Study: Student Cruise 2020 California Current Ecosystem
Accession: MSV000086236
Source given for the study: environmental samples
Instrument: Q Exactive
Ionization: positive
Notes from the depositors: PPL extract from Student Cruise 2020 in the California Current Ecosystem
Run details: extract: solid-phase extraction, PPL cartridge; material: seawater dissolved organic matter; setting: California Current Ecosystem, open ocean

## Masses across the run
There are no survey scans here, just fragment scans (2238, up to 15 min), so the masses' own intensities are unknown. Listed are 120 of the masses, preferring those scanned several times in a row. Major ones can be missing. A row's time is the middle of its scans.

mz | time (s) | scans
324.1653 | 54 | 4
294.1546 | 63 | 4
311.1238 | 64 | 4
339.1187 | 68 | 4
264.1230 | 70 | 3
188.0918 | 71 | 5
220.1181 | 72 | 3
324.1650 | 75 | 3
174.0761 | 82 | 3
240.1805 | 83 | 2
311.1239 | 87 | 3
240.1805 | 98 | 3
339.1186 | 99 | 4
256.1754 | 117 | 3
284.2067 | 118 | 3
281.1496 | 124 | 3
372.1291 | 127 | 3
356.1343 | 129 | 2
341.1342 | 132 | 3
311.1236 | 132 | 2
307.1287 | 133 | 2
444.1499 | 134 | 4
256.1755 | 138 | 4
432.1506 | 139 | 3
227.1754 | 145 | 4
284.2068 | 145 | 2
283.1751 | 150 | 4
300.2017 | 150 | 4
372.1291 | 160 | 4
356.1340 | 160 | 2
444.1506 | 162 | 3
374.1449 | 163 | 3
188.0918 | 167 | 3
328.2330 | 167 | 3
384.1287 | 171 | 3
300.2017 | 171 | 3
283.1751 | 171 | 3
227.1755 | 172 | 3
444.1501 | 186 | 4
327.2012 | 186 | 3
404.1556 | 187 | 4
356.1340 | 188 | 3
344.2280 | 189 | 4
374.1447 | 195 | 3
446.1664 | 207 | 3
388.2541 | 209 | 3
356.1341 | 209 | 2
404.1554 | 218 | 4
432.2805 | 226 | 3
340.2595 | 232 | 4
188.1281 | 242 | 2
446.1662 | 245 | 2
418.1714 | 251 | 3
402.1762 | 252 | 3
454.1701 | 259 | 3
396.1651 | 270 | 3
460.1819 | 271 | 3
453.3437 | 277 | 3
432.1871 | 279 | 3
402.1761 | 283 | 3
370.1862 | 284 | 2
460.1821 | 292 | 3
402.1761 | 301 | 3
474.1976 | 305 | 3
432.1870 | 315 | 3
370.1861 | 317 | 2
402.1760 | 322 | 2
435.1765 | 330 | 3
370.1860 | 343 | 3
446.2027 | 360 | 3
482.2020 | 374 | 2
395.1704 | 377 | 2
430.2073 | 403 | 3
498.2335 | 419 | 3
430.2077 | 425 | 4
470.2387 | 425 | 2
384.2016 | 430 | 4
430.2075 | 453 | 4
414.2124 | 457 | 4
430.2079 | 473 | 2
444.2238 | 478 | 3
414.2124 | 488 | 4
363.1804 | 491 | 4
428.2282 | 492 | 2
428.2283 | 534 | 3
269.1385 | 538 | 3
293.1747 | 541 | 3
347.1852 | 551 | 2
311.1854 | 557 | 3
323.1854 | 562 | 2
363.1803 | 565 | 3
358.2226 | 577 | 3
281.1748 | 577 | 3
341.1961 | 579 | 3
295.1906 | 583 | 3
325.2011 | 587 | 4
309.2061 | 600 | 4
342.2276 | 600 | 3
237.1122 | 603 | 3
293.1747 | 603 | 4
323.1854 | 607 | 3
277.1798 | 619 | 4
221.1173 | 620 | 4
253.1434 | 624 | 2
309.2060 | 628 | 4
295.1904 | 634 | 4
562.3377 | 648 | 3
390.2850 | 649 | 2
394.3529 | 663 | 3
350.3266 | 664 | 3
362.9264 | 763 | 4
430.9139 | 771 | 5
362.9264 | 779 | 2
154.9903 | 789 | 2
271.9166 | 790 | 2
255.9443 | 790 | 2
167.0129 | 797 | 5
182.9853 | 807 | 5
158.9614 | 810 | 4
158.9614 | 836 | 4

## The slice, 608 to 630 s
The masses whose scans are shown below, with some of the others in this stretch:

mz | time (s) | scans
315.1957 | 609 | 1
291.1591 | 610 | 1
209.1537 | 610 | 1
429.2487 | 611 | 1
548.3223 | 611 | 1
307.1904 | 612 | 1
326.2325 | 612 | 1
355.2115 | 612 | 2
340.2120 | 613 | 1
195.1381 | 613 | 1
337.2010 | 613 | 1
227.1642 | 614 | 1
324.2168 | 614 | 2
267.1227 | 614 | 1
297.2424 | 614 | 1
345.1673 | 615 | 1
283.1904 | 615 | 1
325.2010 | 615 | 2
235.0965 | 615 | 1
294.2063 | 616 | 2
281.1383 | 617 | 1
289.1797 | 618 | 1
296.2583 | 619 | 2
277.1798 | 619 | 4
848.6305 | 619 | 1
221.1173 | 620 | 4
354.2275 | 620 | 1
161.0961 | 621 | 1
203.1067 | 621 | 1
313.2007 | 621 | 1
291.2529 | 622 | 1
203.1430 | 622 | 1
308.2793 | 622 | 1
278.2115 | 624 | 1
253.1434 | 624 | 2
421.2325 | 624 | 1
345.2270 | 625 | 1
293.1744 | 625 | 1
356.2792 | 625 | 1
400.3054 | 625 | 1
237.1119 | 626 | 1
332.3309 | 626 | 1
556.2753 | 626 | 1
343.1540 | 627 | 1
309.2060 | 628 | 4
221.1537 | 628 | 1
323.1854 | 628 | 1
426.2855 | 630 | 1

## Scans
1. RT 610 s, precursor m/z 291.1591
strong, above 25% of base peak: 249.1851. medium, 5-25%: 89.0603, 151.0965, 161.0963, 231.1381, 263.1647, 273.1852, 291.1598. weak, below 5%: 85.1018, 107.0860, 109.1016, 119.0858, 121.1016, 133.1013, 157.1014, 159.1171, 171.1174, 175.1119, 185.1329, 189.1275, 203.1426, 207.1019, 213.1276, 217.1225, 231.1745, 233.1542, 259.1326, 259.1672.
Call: Ion formula C17H23O4+; adduct and structure open. Much of the strong signal is not assigned to this ion.

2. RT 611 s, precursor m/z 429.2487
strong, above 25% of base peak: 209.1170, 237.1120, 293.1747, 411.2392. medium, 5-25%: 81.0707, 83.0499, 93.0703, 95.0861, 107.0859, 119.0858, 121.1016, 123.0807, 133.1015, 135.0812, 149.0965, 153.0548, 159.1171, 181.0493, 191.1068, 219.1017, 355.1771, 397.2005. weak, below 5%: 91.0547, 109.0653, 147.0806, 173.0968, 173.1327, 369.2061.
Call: Likely formula C22H36O8 ([M+H]+, ion C22H37O8+).

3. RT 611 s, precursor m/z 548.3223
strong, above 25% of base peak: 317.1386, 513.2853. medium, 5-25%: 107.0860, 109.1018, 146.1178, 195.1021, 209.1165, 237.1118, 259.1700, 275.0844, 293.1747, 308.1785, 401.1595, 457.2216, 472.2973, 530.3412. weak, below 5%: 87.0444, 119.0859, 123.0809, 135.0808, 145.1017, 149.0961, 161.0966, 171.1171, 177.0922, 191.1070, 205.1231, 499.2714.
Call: Tentative composition C30H46NO8+.
Assigned peaks:
87.0444 C4H7O2+
107.0860 C8H11+
109.1018 C8H13+
119.0859 C9H11+
123.0809 C8H11O+
135.0808 C9H11O+
145.1017 C11H13+
149.0961 C10H13O+
161.0966 C11H13O+
171.1171 C13H15+
177.0922 C11H13O2+
191.1070 C12H15O2+
195.1021 C11H15O3+
205.1231 C13H17O2+
259.1700 C17H23O2+
317.1386 C18H21O5+
499.2714 C29H39O7+
513.2853 C30H41O7+

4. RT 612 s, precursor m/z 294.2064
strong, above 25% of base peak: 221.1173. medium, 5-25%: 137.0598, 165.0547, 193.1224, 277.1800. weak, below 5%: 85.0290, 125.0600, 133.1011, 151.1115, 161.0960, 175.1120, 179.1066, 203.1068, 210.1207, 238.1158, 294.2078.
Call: Likely formula C17H24O3 ([M+NH4]+, ion C17H28NO3+).
Assigned peaks:
137.0598 C8H9O2+
165.0547 C9H9O3+
175.1120 C12H15O+
193.1224 C12H17O2+
221.1173 C13H17O3+
277.1800 C17H25O3+
294.2078 C17H28NO3+ (precursor)

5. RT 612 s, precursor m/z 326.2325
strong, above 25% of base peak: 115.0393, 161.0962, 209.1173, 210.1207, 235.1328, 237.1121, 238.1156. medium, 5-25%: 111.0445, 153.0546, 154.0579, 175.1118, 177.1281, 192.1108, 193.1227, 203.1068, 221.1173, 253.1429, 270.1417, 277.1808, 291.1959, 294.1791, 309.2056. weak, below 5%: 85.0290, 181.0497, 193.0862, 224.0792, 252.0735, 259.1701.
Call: Tentative composition C18H32NO4+. Much of the strong signal is not assigned to this ion.

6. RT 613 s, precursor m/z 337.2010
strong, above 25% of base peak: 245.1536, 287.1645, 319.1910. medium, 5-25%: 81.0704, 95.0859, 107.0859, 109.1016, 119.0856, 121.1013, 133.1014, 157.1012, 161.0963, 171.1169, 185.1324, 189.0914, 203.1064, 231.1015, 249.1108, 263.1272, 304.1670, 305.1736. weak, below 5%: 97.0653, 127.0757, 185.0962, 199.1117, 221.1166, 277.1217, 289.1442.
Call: Likely formula C19H28O5 ([M+H]+, ion C19H29O5+).
Assigned peaks:
81.0704 C6H9+
95.0859 C7H11+
97.0653 C6H9O+
107.0859 C8H11+
109.1016 C8H13+
119.0856 C9H11+
121.1013 C9H13+
127.0757 C7H11O2+
133.1014 C10H13+
157.1012 C12H13+
161.0963 C11H13O+
171.1169 C13H15+
185.0962 C13H13O+
185.1324 C14H17+
189.0914 C12H13O2+
245.1536 C16H21O2+
287.1645 C18H23O3+
289.1442 C17H21O4+
319.1910 C19H27O4+

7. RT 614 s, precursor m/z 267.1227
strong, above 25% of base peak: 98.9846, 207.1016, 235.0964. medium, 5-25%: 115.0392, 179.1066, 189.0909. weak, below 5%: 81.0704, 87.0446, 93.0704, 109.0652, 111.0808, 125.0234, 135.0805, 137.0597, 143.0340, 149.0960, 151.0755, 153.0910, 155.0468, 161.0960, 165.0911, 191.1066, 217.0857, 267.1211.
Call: Likely formula C14H18O5 ([M+H]+, ion C14H19O5+).
Assigned peaks:
115.0392 C5H7O3+
125.0234 C6H5O3+
179.1066 C11H15O2+
189.0909 C12H13O2+
207.1016 C12H15O3+
235.0964 C13H15O4+
267.1211 C14H19O5+ (precursor)

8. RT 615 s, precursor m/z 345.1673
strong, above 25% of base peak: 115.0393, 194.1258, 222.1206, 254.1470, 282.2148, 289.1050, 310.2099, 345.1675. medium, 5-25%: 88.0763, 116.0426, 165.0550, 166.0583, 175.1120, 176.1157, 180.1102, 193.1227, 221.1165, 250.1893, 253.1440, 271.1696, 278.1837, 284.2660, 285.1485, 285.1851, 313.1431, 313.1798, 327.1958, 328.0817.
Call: Tentative composition C18H26NaO5+.

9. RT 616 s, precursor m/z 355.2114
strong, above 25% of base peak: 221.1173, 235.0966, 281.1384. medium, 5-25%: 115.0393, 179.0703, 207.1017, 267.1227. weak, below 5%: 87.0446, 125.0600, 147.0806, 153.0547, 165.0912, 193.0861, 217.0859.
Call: Tentative composition C19H31O6+. A better scan would help confirm this.
Assigned peaks:
115.0393 C5H7O3+
179.0703 C10H11O3+
207.1017 C12H15O3+
221.1173 C13H17O3+
267.1227 C14H19O5+
281.1384 C15H21O5+

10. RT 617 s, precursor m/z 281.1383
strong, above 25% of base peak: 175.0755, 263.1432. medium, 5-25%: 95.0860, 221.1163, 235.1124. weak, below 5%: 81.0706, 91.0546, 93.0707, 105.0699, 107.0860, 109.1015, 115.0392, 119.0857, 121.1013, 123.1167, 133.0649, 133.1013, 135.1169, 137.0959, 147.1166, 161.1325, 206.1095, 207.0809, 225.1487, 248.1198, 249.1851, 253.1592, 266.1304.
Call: Likely formula C15H20O5 ([M+H]+, ion C15H21O5+).

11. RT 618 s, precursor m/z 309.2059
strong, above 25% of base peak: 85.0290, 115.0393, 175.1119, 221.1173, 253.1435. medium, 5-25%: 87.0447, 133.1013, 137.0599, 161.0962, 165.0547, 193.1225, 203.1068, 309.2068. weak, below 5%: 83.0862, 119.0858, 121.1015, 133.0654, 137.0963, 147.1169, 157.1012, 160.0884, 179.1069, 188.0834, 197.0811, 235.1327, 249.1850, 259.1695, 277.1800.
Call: Likely formula C18H28O4 ([M+H]+, ion C18H29O4+).
Assigned peaks:
85.0290 C4H5O2+
87.0447 C4H7O2+
115.0393 C5H7O3+
133.1013 C10H13+
137.0599 C8H9O2+
161.0962 C11H13O+
165.0547 C9H9O3+
175.1119 C12H15O+
193.1225 C12H17O2+
197.0811 C10H13O4+
221.1173 C13H17O3+
253.1435 C14H21O4+
277.1800 C17H25O3+
309.2068 C18H29O4+ (precursor)

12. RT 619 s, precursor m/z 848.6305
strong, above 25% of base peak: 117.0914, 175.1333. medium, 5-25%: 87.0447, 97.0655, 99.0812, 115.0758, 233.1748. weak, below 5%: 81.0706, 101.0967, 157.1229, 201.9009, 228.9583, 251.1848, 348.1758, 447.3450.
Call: Likely CC(O)COC(C)COC(C)COC(C)COC(C)COC(C)COC(C)COC(C)COC(C)COC(C)COC(C)COC(C)COC(C)COC(C)CO (C42H86O15, [M+NH4]+). Likely class: Organooxygen compounds.
Assigned peaks:
87.0447 C4H7O2+
97.0655 C6H9O+
99.0812 C6H11O+
101.0967 C6H13O+
115.0758 C6H11O2+
117.0914 C6H13O2+
175.1333 C9H19O3+
233.1748 C12H25O4+
Chance of each structure for C42H86O15 [M+NH4]+:
CC(O)COC(C)COC(C)COC(C)COC(C)COC(C)COC(C)COC(C)COC(C)COC(C)COC(C)COC(C)COC(C)COC(C)CO: 0.78
something else: 0.22

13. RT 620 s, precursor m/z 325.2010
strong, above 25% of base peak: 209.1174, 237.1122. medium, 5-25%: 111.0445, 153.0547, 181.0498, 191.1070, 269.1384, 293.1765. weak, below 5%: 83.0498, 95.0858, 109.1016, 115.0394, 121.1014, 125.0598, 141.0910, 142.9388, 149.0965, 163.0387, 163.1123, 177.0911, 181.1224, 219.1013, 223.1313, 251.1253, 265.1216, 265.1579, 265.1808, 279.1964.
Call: Likely formula C18H28O5 ([M+H]+, ion C18H29O5+).
Assigned peaks:
111.0445 C6H7O2+
115.0394 C5H7O3+
153.0547 C8H9O3+
181.0498 C9H9O4+
191.1070 C12H15O2+
209.1174 C12H17O3+
237.1122 C13H17O4+
269.1384 C14H21O5+
293.1765 C17H25O4+

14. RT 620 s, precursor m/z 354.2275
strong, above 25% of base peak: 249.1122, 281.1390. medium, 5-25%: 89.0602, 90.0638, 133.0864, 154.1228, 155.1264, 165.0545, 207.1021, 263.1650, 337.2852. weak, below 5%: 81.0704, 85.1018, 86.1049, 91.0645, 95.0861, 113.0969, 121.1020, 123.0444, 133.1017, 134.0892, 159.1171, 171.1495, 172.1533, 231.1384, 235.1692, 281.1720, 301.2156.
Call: Tentative composition C19H32NO5+. Much of the strong signal is not assigned to this ion.

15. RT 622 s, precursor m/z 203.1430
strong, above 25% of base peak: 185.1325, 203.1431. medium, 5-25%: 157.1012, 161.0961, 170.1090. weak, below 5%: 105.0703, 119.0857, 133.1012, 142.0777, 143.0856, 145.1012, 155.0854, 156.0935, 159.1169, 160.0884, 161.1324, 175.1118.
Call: Likely formula C14H18O ([M+H]+, ion C14H19O+).
Assigned peaks:
119.0857 C9H11+
143.0856 C11H11+
157.1012 C12H13+
161.0961 C11H13O+
161.1324 C12H17+
170.1090 C13H14+•
175.1118 C12H15O+
185.1325 C14H17+
203.1431 C14H19O+ (precursor)

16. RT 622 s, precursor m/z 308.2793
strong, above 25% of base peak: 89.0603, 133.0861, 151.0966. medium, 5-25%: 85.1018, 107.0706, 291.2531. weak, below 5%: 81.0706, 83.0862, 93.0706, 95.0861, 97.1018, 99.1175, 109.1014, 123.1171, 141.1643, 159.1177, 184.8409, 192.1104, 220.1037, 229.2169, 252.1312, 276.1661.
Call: Tentatively 2-[2-(2-decoxyethoxy)ethoxy]ethanol, CCCCCCCCCCOCCOCCOCCO or a related isomer (C16H34O4, [M+NH4]+). Likely class: Organooxygen compounds.
Assigned peaks:
85.1018 C6H13+
107.0706 C4H11O3+
151.0966 C6H15O4+
291.2531 C16H35O4+

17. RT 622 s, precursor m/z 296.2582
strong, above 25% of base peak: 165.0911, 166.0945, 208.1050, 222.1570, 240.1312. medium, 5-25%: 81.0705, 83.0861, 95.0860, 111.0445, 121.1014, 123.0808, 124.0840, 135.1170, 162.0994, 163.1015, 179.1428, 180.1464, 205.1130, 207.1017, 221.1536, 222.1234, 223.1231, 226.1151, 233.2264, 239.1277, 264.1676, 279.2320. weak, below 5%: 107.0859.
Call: Tentative composition C18H34NO2+. Much of the strong signal is not assigned to this ion.

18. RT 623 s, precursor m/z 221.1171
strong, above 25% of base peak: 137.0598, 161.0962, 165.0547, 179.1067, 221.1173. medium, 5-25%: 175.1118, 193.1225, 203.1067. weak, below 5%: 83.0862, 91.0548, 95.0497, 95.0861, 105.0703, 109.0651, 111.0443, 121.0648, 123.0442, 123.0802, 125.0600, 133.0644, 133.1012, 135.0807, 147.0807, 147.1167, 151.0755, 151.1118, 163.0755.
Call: Likely formula C13H16O3 ([M+H]+, ion C13H17O3+).
Assigned peaks:
133.1012 C10H13+
137.0598 C8H9O2+
151.1118 C10H15O+
161.0962 C11H13O+
165.0547 C9H9O3+
175.1118 C12H15O+
179.1067 C11H15O2+
193.1225 C12H17O2+
203.1067 C13H15O2+
221.1173 C13H17O3+ (precursor)
Chance of each structure for C13H16O3 [M+H]+:
CC(=O)C=CC12OC1(C)C=CC(=O)C2(C)C: 0.29
7-tert-butyl-1-oxaspiro[4.5]deca-6,9-diene-2,8-dione, CC(C)(C)C1=CC2(C=CC1=O)CCC(=O)O2: 0.05
something else: 0.66

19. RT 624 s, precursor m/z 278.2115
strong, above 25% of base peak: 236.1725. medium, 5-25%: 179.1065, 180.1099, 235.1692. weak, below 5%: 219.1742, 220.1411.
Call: Tentative composition C17H28NO2+. A better scan would help confirm this.

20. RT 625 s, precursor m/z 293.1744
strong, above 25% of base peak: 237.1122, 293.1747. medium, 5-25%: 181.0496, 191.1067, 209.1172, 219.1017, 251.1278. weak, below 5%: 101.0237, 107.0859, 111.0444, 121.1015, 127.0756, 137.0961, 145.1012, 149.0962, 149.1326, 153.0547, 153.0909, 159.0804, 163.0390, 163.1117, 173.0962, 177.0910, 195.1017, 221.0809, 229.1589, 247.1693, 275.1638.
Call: Likely formula C17H24O4 ([M+H]+, ion C17H25O4+).
Assigned peaks:
107.0859 C8H11+
111.0444 C6H7O2+
137.0961 C9H13O+
149.0962 C10H13O+
149.1326 C11H17+
153.0547 C8H9O3+
159.0804 C11H11O+
163.1117 C11H15O+
173.0962 C12H13O+
177.0910 C11H13O2+
181.0496 C9H9O4+
191.1067 C12H15O2+
195.1017 C11H15O3+
209.1172 C12H17O3+
219.1017 C13H15O3+
221.0809 C12H13O4+
237.1122 C13H17O4+
247.1693 C16H23O2+
251.1278 C14H19O4+
293.1747 C17H25O4+ (precursor)

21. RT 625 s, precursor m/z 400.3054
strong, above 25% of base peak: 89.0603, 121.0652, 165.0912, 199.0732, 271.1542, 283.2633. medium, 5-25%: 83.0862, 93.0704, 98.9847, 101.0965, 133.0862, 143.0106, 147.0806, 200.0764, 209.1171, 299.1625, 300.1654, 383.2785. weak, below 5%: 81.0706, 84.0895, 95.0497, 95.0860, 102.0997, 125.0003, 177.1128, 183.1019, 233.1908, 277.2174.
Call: Tentatively Triton X-45(n=4), CC(C)(C)CC(C)(C)c1ccc(OCCOCCOCCOCCO)cc1 or a related isomer (C22H38O5, [M+NH4]+).
Assigned peaks:
83.0862 C6H11+
93.0704 C7H9+
101.0965 C6H13O+
121.0652 C8H9O+
147.0806 C10H11O+
165.0912 C10H13O2+
209.1171 C12H17O3+
271.1542 C14H23O5+
283.2633 C18H35O2+
Chance of each structure for C22H38O5 [M+NH4]+:
Triton X-45(n=4), CC(C)(C)CC(C)(C)c1ccc(OCCOCCOCCOCCO)cc1: 0.33
something else: 0.67

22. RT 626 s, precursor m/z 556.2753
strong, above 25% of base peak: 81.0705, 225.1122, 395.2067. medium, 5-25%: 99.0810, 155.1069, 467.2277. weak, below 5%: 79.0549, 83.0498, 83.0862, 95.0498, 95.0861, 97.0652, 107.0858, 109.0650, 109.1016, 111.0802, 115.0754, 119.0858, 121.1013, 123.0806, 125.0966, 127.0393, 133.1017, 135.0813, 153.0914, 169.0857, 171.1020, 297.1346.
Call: Likely formula C27H38O11 ([M+NH4]+, ion C27H42NO11+). Likely class: Carboxylic acids and derivatives.
Assigned peaks:
79.0549 C6H7+
81.0705 C6H9+
83.0862 C6H11+
99.0810 C6H11O+
153.0914 C9H13O2+
155.1069 C9H15O2+
225.1122 C12H17O4+
395.2067 C21H31O7+
Chance of each structure for C27H38O11 [M+NH4]+:
C=CC(=O)OCC(CC)(COCCC(=O)OCC(CC)(COC(=O)C=C)COC(=O)C=C)COC(=O)C=C: 0.46
C=CC(=O)OCCC(=O)OCC(CC)(COCC(CC)(COC(=O)C=C)COC(=O)C=C)COC(=O)C=C (in silico): 0.04
something else: 0.50

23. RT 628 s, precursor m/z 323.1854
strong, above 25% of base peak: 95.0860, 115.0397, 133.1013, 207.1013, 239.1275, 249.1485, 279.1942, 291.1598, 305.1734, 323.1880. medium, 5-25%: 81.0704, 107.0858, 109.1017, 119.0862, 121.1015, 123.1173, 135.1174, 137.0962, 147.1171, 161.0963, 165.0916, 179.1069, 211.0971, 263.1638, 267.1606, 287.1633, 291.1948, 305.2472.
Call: Tentative composition C18H27O5+.
Assigned peaks:
81.0704 C6H9+
95.0860 C7H11+
107.0858 C8H11+
109.1017 C8H13+
115.0397 C5H7O3+
119.0862 C9H11+
121.1015 C9H13+
123.1173 C9H15+
133.1013 C10H13+
135.1174 C10H15+
137.0962 C9H13O+
147.1171 C11H15+
161.0963 C11H13O+
165.0916 C10H13O2+
179.1069 C11H15O2+
207.1013 C12H15O3+
211.0971 C11H15O4+
249.1485 C15H21O3+
267.1606 C15H23O4+
291.1598 C17H23O4+
323.1880 C18H27O5+ (precursor)

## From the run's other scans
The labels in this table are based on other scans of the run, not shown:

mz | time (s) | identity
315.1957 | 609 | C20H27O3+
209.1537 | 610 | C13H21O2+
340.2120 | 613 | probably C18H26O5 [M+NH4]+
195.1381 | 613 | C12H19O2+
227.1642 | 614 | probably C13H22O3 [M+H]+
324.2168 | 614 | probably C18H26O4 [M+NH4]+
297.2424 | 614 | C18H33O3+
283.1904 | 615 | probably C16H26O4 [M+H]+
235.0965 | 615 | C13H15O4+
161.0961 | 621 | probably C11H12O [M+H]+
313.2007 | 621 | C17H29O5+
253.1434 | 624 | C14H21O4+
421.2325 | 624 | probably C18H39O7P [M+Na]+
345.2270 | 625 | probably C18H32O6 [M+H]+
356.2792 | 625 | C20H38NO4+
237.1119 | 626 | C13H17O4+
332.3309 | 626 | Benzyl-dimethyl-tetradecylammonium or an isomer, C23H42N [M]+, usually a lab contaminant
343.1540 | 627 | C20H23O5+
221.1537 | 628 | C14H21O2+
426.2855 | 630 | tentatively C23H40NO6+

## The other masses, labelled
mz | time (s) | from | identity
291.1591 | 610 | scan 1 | probably C17H23O4+ (the spectrum may be mixed)
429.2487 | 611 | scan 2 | probably C22H36O8 [M+H]+
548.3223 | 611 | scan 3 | tentatively C30H46NO8+
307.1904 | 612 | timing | probably [M+H]+ of the molecule that gives 324.2168 (C18H26O4)
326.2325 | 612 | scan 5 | tentatively C18H32NO4+ (the spectrum may be mixed)
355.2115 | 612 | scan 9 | tentatively C19H31O6+
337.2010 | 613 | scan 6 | probably C19H28O5 [M+H]+
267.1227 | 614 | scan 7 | probably C14H18O5 [M+H]+
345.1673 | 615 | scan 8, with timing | probably [M+Na]+ of the molecule that gives 340.2120 (C18H26O5)
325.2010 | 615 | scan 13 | probably C18H28O5 [M+H]+
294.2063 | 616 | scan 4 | probably C17H24O3 [M+NH4]+
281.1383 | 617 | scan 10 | probably C15H20O5 [M+H]+
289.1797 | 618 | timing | probably [M+H-H2O]+ of the molecule that gives 324.2168 (C18H26O4)
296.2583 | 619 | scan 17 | tentatively C18H34NO2+ (the spectrum may be mixed)
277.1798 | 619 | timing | probably [M+H]+ of the molecule that gives 294.2063 (C17H24O3)
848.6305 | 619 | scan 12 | likely CC(O)COC(C)COC(C)COC(C)COC(C)COC(C)COC(C)COC(C)COC(C)COC(C)COC(C)COC(C)COC(C)COC(C)CO, C42H86O15 [M+NH4]+, usually a lab contaminant
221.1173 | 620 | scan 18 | probably C13H16O3 [M+H]+
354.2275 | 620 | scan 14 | tentatively C19H32NO5+ (the spectrum may be mixed)
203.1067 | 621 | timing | probably [M+H-H2O]+ of the molecule that gives 221.1173 (C13H16O3)
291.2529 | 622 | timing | probably [M+H]+ of the molecule that gives 308.2793 (tentatively 2-[2-(2-decoxyethoxy)ethoxy]ethanol or an isomer), usually a lab contaminant
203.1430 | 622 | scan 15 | probably C14H18O [M+H]+
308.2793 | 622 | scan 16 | tentatively 2-[2-(2-decoxyethoxy)ethoxy]ethanol or an isomer, C16H34O4 [M+NH4]+, usually a lab contaminant
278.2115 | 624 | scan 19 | tentatively C17H28NO2+
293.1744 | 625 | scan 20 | probably C17H24O4 [M+H]+
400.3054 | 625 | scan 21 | tentatively Triton X-45(n=4) or an isomer, C22H38O5 [M+NH4]+, usually a lab contaminant
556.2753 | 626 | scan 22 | probably C27H38O11 [M+NH4]+
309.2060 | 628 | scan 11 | probably C18H28O4 [M+H]+
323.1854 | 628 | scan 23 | tentatively C18H27O5+

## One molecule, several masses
- At 613 s, 2 masses probably come from one molecule, C18H26O5: 340.2120 [M+NH4]+ and 345.1673 [M+Na]+.
- At 614 s, 3 masses probably come from one molecule, C18H26O4: 324.2168 [M+NH4]+, 307.1904 [M+H]+ and 289.1797 [M+H-H2O]+.
- At 616 s, 2 masses probably come from one molecule, C17H24O3: 294.2063 [M+NH4]+ and 277.1798 [M+H]+.
- At 620 s, 2 masses probably come from one molecule, C13H16O3: 221.1173 [M+H]+ and 203.1067 [M+H-H2O]+.
- At 622 s, 2 masses probably come from one molecule, tentatively 2-[2-(2-decoxyethoxy)ethoxy]ethanol or an isomer (C16H34O4), usually a lab contaminant: 308.2793 [M+NH4]+ and 291.2529 [M+H]+.